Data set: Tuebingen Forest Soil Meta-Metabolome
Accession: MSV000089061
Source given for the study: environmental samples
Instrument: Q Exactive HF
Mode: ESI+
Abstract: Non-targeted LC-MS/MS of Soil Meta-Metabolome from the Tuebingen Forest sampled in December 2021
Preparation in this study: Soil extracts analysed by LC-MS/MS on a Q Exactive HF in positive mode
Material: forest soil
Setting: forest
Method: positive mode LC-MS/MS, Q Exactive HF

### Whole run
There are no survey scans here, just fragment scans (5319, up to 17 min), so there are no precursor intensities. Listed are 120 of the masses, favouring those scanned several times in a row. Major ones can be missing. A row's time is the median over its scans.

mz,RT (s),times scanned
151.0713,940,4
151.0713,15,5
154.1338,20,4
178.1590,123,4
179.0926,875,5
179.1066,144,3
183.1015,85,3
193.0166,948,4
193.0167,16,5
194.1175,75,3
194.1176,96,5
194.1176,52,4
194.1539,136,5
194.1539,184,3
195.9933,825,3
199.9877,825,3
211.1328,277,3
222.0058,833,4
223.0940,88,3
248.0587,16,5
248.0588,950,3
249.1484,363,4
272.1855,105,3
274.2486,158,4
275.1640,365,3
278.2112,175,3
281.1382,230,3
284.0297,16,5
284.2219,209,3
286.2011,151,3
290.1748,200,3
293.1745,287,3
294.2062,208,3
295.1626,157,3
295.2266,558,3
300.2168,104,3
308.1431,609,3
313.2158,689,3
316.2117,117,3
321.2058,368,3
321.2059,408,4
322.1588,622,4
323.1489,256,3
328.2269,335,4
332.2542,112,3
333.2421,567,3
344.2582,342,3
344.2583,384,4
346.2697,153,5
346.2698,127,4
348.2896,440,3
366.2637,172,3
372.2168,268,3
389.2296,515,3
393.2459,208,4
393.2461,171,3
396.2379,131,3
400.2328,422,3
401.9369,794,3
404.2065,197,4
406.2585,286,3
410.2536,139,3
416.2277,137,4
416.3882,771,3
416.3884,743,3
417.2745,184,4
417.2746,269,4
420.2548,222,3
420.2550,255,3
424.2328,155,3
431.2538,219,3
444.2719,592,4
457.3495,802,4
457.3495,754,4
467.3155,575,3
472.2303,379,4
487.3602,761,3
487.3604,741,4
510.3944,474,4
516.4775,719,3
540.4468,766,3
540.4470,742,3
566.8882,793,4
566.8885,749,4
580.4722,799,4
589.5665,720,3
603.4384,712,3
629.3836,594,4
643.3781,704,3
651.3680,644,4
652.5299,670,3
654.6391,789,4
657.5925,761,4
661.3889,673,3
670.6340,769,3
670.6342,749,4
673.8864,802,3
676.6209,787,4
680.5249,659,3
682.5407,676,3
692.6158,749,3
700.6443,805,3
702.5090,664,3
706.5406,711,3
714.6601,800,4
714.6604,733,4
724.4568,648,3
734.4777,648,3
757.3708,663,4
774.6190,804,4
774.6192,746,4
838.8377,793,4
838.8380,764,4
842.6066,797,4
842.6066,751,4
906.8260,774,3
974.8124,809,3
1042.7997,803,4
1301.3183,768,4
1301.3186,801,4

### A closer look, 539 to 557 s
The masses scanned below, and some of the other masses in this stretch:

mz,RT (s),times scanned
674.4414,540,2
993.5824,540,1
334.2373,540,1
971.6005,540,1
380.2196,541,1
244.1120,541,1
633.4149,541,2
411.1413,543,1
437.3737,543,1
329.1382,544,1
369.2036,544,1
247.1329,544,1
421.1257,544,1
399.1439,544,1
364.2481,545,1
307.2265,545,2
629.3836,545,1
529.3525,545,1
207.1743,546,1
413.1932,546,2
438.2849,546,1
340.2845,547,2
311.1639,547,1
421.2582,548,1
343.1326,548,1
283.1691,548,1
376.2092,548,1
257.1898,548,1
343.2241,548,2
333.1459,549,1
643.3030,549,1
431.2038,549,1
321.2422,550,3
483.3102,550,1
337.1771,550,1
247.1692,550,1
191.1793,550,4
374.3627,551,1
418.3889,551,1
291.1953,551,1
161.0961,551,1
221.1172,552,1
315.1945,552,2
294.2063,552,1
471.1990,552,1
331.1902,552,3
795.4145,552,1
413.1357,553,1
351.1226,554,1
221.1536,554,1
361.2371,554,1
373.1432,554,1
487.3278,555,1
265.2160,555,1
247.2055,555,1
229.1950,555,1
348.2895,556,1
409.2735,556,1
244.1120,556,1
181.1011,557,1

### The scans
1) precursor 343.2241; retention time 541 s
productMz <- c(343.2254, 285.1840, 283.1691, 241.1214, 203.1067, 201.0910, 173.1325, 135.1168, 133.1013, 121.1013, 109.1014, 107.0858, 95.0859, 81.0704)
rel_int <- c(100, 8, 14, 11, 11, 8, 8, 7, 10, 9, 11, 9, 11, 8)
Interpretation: Likely formula C20H32O3 ([M+Na]+, ion C20H32NaO3+). This ion alone may not settle the call. (p = 0.89).
Assigned peaks:
81.0704 = C6H9+
95.0859 = C7H11+
107.0858 = C8H11+
109.1014 = C8H13+
203.1067 = C13H15O2+
343.2254 = C20H32NaO3+ (precursor)

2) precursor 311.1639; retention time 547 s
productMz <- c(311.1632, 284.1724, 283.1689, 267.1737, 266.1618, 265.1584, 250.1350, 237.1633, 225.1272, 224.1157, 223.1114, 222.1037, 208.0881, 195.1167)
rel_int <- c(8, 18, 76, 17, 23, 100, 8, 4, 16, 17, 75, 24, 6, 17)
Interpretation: Composition C20H23O3+; not identified further. (p = 0.97).
Assigned peaks:
195.1167 = C15H15+ (loss of C5H8O3)
222.1037 = C16H14O+•
223.1114 = C16H15O+ (loss of C4H8O2)
225.1272 = C16H17O+ (loss of C4H6O2)
237.1633 = C18H21+ (loss of C2H2O3)
265.1584 = C19H21O+ (loss of CH2O2)
283.1689 = C19H23O2+ (loss of CO)
311.1632 = C20H23O3+ (precursor)

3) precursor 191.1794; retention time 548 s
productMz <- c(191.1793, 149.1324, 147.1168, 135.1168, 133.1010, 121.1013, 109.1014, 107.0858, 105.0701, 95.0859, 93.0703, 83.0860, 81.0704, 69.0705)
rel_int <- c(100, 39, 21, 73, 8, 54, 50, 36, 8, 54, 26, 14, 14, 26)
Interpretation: Composition C14H23+; not identified further. (p = 1.00).
Assigned peaks:
69.0705 = C5H9+ (loss of C9H14)
81.0704 = C6H9+ (loss of C8H14)
83.0860 = C6H11+ (loss of C8H12)
93.0703 = C7H9+ (loss of C7H14)
95.0859 = C7H11+ (loss of C7H12)
105.0701 = C8H9+ (loss of C6H14)
107.0858 = C8H11+ (loss of C6H12)
109.1014 = C8H13+ (loss of C6H10)
149.1324 = C11H17+ (loss of C3H6)
191.1793 = C14H23+ (precursor)

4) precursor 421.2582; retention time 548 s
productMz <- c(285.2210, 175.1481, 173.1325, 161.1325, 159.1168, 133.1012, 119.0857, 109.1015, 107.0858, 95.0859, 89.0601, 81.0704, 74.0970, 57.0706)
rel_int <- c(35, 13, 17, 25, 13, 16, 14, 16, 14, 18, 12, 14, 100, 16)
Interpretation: Best ion formula, uncertain: C24H37O6+. This ion alone may not settle the call. (p = 0.87).
Assigned peaks:
57.0706 = C4H9+
81.0704 = C6H9+
95.0859 = C7H11+
107.0858 = C8H11+
109.1015 = C8H13+
119.0857 = C9H11+
161.1325 = C12H17+
175.1481 = C13H19+
285.2210 = C20H29O+ (loss of C4H8O5)

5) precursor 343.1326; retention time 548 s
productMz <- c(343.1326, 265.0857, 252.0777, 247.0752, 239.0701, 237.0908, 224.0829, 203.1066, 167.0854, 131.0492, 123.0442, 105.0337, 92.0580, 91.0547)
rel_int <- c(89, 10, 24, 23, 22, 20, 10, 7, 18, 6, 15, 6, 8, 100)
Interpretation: Best ion formula, uncertain: C23H19O3+. (p = 0.81).
Assigned peaks:
91.0547 = C7H7+
105.0337 = C7H5O+
123.0442 = C7H7O2+
131.0492 = C9H7O+
167.0854 = C13H11+ (loss of C10H8O3)
224.0829 = C15H12O2+•
237.0908 = C16H13O2+ (loss of C7H6O)
239.0701 = C15H11O3+ (loss of C8H8)
247.0752 = C17H11O2+ (loss of C6H8O)
252.0777 = C16H12O3+•
265.0857 = C17H13O3+ (loss of C6H6)
343.1326 = C23H19O3+ (precursor)

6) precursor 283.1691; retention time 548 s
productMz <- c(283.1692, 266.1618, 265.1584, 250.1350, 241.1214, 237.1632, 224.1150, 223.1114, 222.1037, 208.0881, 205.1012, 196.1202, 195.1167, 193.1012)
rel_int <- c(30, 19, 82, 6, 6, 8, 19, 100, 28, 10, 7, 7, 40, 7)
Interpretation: Composition C19H23O2+; not identified further. (p = 1.00).
Assigned peaks:
193.1012 = C15H13+ (loss of C4H10O2)
195.1167 = C15H15+ (loss of C4H8O2)
205.1012 = C16H13+
208.0881 = C15H12O+•
222.1037 = C16H14O+•
223.1114 = C16H15O+ (loss of C3H8O)
237.1632 = C18H21+ (loss of CH2O2)
265.1584 = C19H21O+ (loss of H2O)
283.1692 = C19H23O2+ (precursor)

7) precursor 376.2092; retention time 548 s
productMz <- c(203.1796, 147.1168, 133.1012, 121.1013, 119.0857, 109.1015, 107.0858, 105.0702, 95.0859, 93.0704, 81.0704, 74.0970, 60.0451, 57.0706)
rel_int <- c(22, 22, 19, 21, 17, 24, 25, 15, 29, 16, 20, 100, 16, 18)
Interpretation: Fragments with one fitting formula: 119.0857 C9H11+, 109.1015 C8H13+, 107.0858 C8H11+, 105.0702 C8H9+, 95.0859 C7H11+, 93.0704 C7H9+, 81.0704 C6H9+, 74.0970 C4H12N+.

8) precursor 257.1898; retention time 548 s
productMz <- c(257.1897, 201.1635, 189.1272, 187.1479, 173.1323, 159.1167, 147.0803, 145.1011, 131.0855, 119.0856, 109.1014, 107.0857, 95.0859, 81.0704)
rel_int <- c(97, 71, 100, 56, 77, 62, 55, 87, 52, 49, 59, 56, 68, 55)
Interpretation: Composition C18H25O+; not identified further. (p = 1.00).
Assigned peaks:
81.0704 = C6H9+ (loss of C12H16O)
95.0859 = C7H11+ (loss of C11H14O)
107.0857 = C8H11+ (loss of C10H14O)
109.1014 = C8H13+ (loss of C10H12O)
119.0856 = C9H11+ (loss of C9H14O)
147.0803 = C10H11O+ (loss of C8H14)
187.1479 = C14H19+ (loss of C4H6O)
189.1272 = C13H17O+ (loss of C5H8)
201.1635 = C15H21+ (loss of C3H4O)
257.1897 = C18H25O+ (precursor)

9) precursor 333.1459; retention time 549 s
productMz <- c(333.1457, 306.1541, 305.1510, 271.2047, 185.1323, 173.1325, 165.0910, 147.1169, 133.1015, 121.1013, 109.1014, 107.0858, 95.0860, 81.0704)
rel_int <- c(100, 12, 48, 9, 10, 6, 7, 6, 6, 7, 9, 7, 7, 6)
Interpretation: Composition C20H22NaO3+; not identified further. This ion alone may not settle the call. (p = 0.95).
Assigned peaks:
81.0704 = C6H9+
95.0860 = C7H11+
107.0858 = C8H11+
109.1014 = C8H13+
165.0910 = C10H13O2+ (loss of C10H9NaO)
185.1323 = C14H17+ (loss of C6H5NaO3)
305.1510 = C19H22NaO2+ (loss of CO)
333.1457 = C20H22NaO3+ (precursor)

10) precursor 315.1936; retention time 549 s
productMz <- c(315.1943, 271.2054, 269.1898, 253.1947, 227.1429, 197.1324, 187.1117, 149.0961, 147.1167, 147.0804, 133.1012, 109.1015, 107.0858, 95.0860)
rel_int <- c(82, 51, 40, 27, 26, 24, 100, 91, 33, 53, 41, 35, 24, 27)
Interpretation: Neutral losses: CO2 to 271.2054, CH2O2 to 269.1898. Fragments with one fitting formula: 147.0804 C10H11O+, 109.1015 C8H13+, 107.0858 C8H11+, 95.0860 C7H11+.

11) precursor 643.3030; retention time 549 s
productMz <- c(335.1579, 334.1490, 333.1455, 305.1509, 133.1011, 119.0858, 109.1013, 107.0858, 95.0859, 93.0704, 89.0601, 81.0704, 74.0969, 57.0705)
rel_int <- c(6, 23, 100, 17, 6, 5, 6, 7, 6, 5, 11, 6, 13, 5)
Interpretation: Ranked ion formulas (unconfirmed): C25H47N4O15+, score 0.10. Fragments with one fitting formula: 119.0858 C9H11+, 109.1013 C8H13+, 107.0858 C8H11+, 95.0859 C7H11+, 93.0704 C7H9+, 89.0601 C4H9O2+, 81.0704 C6H9+, 74.0969 C4H12N+.

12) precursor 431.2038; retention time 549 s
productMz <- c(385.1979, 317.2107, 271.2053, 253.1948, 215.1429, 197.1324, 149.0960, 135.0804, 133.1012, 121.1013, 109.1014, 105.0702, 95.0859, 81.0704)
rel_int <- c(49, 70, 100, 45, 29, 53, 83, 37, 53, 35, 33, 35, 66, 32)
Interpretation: Best ion formula, uncertain: C22H32NaO7+. This ion alone may not settle the call. (p = 0.63).
Assigned peaks:
81.0704 = C6H9+
95.0859 = C7H11+
105.0702 = C8H9+
109.1014 = C8H13+
135.0804 = C9H11O+
197.1324 = C15H17+
215.1429 = C15H19O+
253.1948 = C19H25+ (loss of C3H7NaO7)
271.2053 = C19H27O+ (loss of C3H5NaO6)
317.2107 = C20H29O3+ (loss of C2H3NaO4)

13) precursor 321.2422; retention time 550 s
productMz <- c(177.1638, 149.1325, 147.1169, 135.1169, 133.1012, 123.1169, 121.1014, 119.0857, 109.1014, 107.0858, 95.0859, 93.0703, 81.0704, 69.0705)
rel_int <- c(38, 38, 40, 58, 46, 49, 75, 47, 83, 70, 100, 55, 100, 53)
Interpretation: Composition C20H33O3+; not identified further. (p = 1.00).
Assigned peaks:
69.0705 = C5H9+
81.0704 = C6H9+
93.0703 = C7H9+
95.0859 = C7H11+
107.0858 = C8H11+
109.1014 = C8H13+
119.0857 = C9H11+
149.1325 = C11H17+ (loss of C9H16O3)
177.1638 = C13H21+ (loss of C7H12O3)

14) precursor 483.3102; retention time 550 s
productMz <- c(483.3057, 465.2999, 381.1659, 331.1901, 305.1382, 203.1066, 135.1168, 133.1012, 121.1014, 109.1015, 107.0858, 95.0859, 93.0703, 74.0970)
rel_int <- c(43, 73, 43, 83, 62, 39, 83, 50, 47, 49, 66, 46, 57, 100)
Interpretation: Best ion formula, uncertain: C30H43O5+. This ion alone may not settle the call. (p = 0.76).
Assigned peaks:
93.0703 = C7H9+
95.0859 = C7H11+
107.0858 = C8H11+
109.1015 = C8H13+
203.1066 = C13H15O2+
305.1382 = C17H21O5+ (loss of C13H22)
331.1901 = C20H27O4+ (loss of C10H16O)
465.2999 = C30H41O4+ (loss of H2O)
483.3057 = C30H43O5+ (precursor)

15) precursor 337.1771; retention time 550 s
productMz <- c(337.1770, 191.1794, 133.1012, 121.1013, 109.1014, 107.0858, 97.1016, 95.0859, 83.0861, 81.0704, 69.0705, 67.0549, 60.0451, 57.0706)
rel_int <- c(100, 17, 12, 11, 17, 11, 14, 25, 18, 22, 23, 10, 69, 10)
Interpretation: Best ion formula, uncertain: C20H26NaO3+. This scan alone may not settle the call. (p = 0.85).
Assigned peaks:
57.0706 = C4H9+
67.0549 = C5H7+
69.0705 = C5H9+
81.0704 = C6H9+
83.0861 = C6H11+
95.0859 = C7H11+
97.1016 = C7H13+
107.0858 = C8H11+
109.1014 = C8H13+
191.1794 = C14H23+ (loss of C6H3NaO3)
337.1770 = C20H26NaO3+ (precursor)

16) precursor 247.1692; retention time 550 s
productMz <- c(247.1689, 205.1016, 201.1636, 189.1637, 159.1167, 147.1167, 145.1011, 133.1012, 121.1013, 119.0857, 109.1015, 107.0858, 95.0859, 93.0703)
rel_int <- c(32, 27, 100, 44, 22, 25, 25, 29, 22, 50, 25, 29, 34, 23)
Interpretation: Composition C16H23O2+; not identified further. (p = 1.00).
Assigned peaks:
93.0703 = C7H9+ (loss of C9H14O2)
95.0859 = C7H11+ (loss of C9H12O2)
107.0858 = C8H11+ (loss of C8H12O2)
109.1015 = C8H13+ (loss of C8H10O2)
119.0857 = C9H11+ (loss of C7H12O2)
189.1637 = C14H21+ (loss of C2H2O2)
201.1636 = C15H21+ (loss of CH2O2)
247.1689 = C16H23O2+ (precursor)

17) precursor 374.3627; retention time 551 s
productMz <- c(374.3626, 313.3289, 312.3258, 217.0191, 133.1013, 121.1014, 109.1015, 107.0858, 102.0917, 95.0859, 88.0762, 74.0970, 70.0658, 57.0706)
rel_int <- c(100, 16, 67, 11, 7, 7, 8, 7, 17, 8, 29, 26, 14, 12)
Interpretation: Best ion formula, uncertain: C22H48NO3+. (p = 0.85).
Assigned peaks:
57.0706 = C4H9+
70.0658 = C4H8N+
74.0970 = C4H12N+
88.0762 = C4H10NO+
95.0859 = C7H11+
102.0917 = C5H12NO+
107.0858 = C8H11+
109.1015 = C8H13+
312.3258 = C20H42NO+ (loss of C2H6O2)
374.3626 = C22H48NO3+ (precursor)

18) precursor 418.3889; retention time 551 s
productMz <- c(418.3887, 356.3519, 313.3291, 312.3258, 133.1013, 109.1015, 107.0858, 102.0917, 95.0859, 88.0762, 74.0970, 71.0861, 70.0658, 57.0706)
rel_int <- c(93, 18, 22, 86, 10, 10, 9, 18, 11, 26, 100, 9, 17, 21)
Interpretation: Best ion formula, uncertain: C24H52NO4+. (p = 0.62).
Assigned peaks:
57.0706 = C4H9+
70.0658 = C4H8N+
71.0861 = C5H11+
74.0970 = C4H12N+
88.0762 = C4H10NO+
95.0859 = C7H11+
102.0917 = C5H12NO+
107.0858 = C8H11+
109.1015 = C8H13+
312.3258 = C20H42NO+ (loss of C4H10O3)
356.3519 = C22H46NO2+ (loss of C2H6O2)
418.3887 = C24H52NO4+ (precursor)

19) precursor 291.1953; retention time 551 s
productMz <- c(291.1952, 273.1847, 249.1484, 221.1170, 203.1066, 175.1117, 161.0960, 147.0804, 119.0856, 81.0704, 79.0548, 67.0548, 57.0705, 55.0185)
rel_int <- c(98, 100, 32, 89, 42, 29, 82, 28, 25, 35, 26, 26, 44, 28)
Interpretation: Composition C18H27O3+; not identified further. (p = 1.00).
Assigned peaks:
55.0185 = C3H3O+
57.0705 = C4H9+
67.0548 = C5H7+
79.0548 = C6H7+
81.0704 = C6H9+
119.0856 = C9H11+ (loss of C9H16O3)
147.0804 = C10H11O+ (loss of C8H16O2)
161.0960 = C11H13O+ (loss of C7H14O2)
175.1117 = C12H15O+ (loss of C6H12O2)
203.1066 = C13H15O2+ (loss of C5H12O)
221.1170 = C13H17O3+ (loss of C5H10)
249.1484 = C15H21O3+ (loss of C3H6)
273.1847 = C18H25O2+ (loss of H2O)
291.1952 = C18H27O3+ (precursor)

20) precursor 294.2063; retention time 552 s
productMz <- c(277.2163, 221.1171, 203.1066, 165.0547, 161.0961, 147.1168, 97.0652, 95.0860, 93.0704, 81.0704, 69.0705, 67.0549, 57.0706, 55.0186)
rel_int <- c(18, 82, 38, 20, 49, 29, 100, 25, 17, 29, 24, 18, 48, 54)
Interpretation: Likely formula C17H24O3 ([M+NH4]+, ion C17H28NO3+). (p = 0.84).
Assigned peaks:
55.0186 = C3H3O+
57.0706 = C4H9+
67.0549 = C5H7+
69.0705 = C5H9+
81.0704 = C6H9+
93.0704 = C7H9+
95.0860 = C7H11+ (loss of C10H17NO3)
97.0652 = C6H9O+ (loss of C11H19NO2)
161.0961 = C11H13O+ (loss of C6H15NO2)
165.0547 = C9H9O3+ (loss of C8H19N)
221.1171 = C13H17O3+ (loss of C4H11N)

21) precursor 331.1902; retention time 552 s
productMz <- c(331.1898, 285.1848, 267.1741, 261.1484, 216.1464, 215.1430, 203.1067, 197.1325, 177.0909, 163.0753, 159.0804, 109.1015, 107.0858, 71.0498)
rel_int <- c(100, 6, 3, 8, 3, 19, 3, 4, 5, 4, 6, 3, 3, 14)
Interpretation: Likely formula C20H26O4 ([M+H]+, ion C20H27O4+). (p = 0.94).
Assigned peaks:
71.0498 = C4H7O+
107.0858 = C8H11+
109.1015 = C8H13+
159.0804 = C11H11O+ (loss of C9H16O3)
163.0753 = C10H11O2+ (loss of C10H16O2)
177.0909 = C11H13O2+ (loss of C9H14O2)
197.1325 = C15H17+ (loss of C5H10O4)
203.1067 = C13H15O2+ (loss of C7H12O2)
215.1430 = C15H19O+ (loss of C5H8O3)
261.1484 = C16H21O3+ (loss of C4H6O)
267.1741 = C19H23O+ (loss of CH2O2 + H2O)
285.1848 = C19H25O2+ (loss of CH2O2)
331.1898 = C20H27O4+ (precursor)

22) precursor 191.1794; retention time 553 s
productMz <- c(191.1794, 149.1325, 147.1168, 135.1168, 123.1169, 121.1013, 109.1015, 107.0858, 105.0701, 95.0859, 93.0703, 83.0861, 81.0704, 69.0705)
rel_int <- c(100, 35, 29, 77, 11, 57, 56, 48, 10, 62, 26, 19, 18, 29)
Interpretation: Composition C14H23+; not identified further. (p = 1.00).
Assigned peaks:
69.0705 = C5H9+ (loss of C9H14)
81.0704 = C6H9+ (loss of C8H14)
83.0861 = C6H11+ (loss of C8H12)
93.0703 = C7H9+ (loss of C7H14)
95.0859 = C7H11+ (loss of C7H12)
105.0701 = C8H9+ (loss of C6H14)
107.0858 = C8H11+ (loss of C6H12)
109.1015 = C8H13+ (loss of C6H10)
149.1325 = C11H17+ (loss of C3H6)
191.1794 = C14H23+ (precursor)

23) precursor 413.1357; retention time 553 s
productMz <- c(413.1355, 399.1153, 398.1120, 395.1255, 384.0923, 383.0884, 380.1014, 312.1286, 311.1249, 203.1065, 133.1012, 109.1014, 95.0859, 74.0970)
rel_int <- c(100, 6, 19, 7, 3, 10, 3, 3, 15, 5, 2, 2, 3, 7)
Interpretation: Neutral losses: H2O to 395.1255. Fragments with one fitting formula: 109.1014 C8H13+, 95.0859 C7H11+, 74.0970 C4H12N+.

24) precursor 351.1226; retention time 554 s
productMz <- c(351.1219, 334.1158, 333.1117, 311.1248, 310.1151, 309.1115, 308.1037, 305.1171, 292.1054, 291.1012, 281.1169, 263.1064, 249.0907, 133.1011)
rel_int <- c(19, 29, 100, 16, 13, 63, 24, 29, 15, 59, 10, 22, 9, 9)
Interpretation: Likely formula C21H18O5 ([M+H]+, ion C21H19O5+). (p = 0.72).
Assigned peaks:
249.0907 = C17H13O2+ (loss of C4H6O3)
263.1064 = C18H15O2+ (loss of C3H4O3)
281.1169 = C18H17O3+ (loss of C3H2O2)
291.1012 = C19H15O3+ (loss of C2H4O2)
305.1171 = C20H17O3+ (loss of CH2O2)
333.1117 = C21H17O4+ (loss of H2O)
351.1219 = C21H19O5+ (precursor)

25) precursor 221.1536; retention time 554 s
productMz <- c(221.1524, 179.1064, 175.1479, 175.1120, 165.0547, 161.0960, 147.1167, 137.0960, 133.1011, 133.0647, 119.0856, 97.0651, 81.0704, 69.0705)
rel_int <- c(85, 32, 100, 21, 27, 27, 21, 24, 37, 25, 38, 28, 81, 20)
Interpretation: Ranked ion formulas (unconfirmed): C14H21O2+, score 0.93. Assuming C14H21O2+: peaks explained: 179.1064 C11H15O2+, 175.1479 C13H19+, 175.1120 C12H15O+, 161.0960 C11H13O+, 137.0960 C9H13O+, 133.0647 C9H9O+, 119.0856 C9H11+, 97.0651 C6H9O+, 81.0704 C6H9+, 69.0705 C5H9+. Neutral losses: C3H6 to 179.1064, CH2O2 to 175.1479, C2H6O to 175.1120.

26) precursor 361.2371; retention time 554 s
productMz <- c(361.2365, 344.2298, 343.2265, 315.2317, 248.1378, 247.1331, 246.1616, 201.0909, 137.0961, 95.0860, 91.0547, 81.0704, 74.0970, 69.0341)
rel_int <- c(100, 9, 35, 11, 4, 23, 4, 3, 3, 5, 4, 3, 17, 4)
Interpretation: Likely formula C22H32O4 ([M+H]+, ion C22H33O4+). (p = 0.83).
Assigned peaks:
69.0341 = C4H5O+
81.0704 = C6H9+
91.0547 = C7H7+
95.0860 = C7H11+
137.0961 = C9H13O+
201.0909 = C13H13O2+ (loss of C9H20O2)
246.1616 = C16H22O2+•
247.1331 = C15H19O3+ (loss of C7H14O)
315.2317 = C21H31O2+ (loss of CH2O2)
343.2265 = C22H31O3+ (loss of H2O)
361.2365 = C22H33O4+ (precursor)

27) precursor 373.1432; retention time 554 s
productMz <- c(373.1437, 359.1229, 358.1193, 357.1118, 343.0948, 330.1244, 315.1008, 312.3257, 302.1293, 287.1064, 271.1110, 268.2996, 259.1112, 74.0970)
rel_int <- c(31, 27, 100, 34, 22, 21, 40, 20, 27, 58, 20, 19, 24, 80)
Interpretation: Best ion formula, uncertain: C24H21O4+.

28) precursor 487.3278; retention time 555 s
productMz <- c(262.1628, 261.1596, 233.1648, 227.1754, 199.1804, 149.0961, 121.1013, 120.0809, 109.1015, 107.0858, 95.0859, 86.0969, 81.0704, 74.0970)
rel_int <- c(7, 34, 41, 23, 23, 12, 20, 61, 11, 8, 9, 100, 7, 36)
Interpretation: Best ion formula, uncertain: C27H43N4O4+. (p = 0.60).
Assigned peaks:
74.0970 = C4H12N+
81.0704 = C6H9+
86.0969 = C5H12N+
95.0859 = C7H11+
107.0858 = C8H11+
109.1015 = C8H13+
120.0809 = C8H10N+
199.1804 = C11H23N2O+
227.1754 = C12H23N2O2+
233.1648 = C14H21N2O+
261.1596 = C15H21N2O2+

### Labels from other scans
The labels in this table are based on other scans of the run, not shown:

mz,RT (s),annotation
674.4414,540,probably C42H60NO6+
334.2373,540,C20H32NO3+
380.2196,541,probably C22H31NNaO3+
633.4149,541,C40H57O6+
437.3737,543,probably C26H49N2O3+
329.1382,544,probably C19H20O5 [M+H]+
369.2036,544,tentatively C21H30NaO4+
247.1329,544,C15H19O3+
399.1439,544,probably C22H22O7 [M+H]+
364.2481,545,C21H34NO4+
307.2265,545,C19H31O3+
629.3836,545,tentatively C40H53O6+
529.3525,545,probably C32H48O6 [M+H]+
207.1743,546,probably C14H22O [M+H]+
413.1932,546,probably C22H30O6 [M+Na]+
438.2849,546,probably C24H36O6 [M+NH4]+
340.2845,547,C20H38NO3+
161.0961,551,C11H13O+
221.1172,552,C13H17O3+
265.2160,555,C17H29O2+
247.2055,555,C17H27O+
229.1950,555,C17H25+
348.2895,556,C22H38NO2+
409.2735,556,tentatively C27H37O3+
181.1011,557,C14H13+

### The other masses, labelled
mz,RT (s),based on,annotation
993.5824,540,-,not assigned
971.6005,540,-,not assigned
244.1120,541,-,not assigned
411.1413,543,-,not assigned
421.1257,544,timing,probably [M+Na]+ of the molecule that gives 399.1439 (C22H22O7)
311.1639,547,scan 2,C20H23O3+
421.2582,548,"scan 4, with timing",probably [M+H]+ of the molecule that gives 438.2849 (C24H36O6)
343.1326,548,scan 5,tentatively C23H19O3+
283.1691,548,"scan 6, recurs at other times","C19H23O2+ (perhaps background, or a peak's tail)"
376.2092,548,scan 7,not assigned
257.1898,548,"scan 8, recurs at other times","C18H25O+ (perhaps background, or a peak's tail)"
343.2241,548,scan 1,probably C20H32O3 [M+Na]+
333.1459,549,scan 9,probably C20H22NaO3+
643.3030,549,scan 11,not assigned
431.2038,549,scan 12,tentatively C22H32NaO7+
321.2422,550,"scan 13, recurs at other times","C20H33O3+ (perhaps background, or a peak's tail)"
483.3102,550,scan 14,tentatively C30H43O5+
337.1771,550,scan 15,tentatively C20H26NaO3+
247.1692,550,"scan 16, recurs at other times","C16H23O2+ (perhaps background, or a peak's tail)"
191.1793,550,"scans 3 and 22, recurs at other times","C14H23+ (perhaps background, or a peak's tail)"
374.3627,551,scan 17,tentatively C22H48NO3+
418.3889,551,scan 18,tentatively C24H52NO4+
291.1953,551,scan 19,C18H27O3+
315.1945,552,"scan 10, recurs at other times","not assigned (perhaps background, or a peak's tail)"
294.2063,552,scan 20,probably C17H24O3 [M+NH4]+
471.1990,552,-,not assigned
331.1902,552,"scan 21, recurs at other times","probably C20H26O4 [M+H]+ (perhaps background, or a peak's tail)"
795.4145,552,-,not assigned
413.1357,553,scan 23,not assigned
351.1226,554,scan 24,probably C21H18O5 [M+H]+
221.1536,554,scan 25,not assigned
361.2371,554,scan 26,probably C22H32O4 [M+H]+
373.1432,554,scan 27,tentatively C24H21O4+
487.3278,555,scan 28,tentatively C27H43N4O4+
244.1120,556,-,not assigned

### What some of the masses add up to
- At 544 s, 2 masses probably come from one molecule, C22H22O7: 399.1439 [M+H]+ and 421.1257 [M+Na]+.
- At 546 s, 2 masses probably come from one molecule, C24H36O6: 438.2849 [M+NH4]+ and 421.2582 [M+H]+.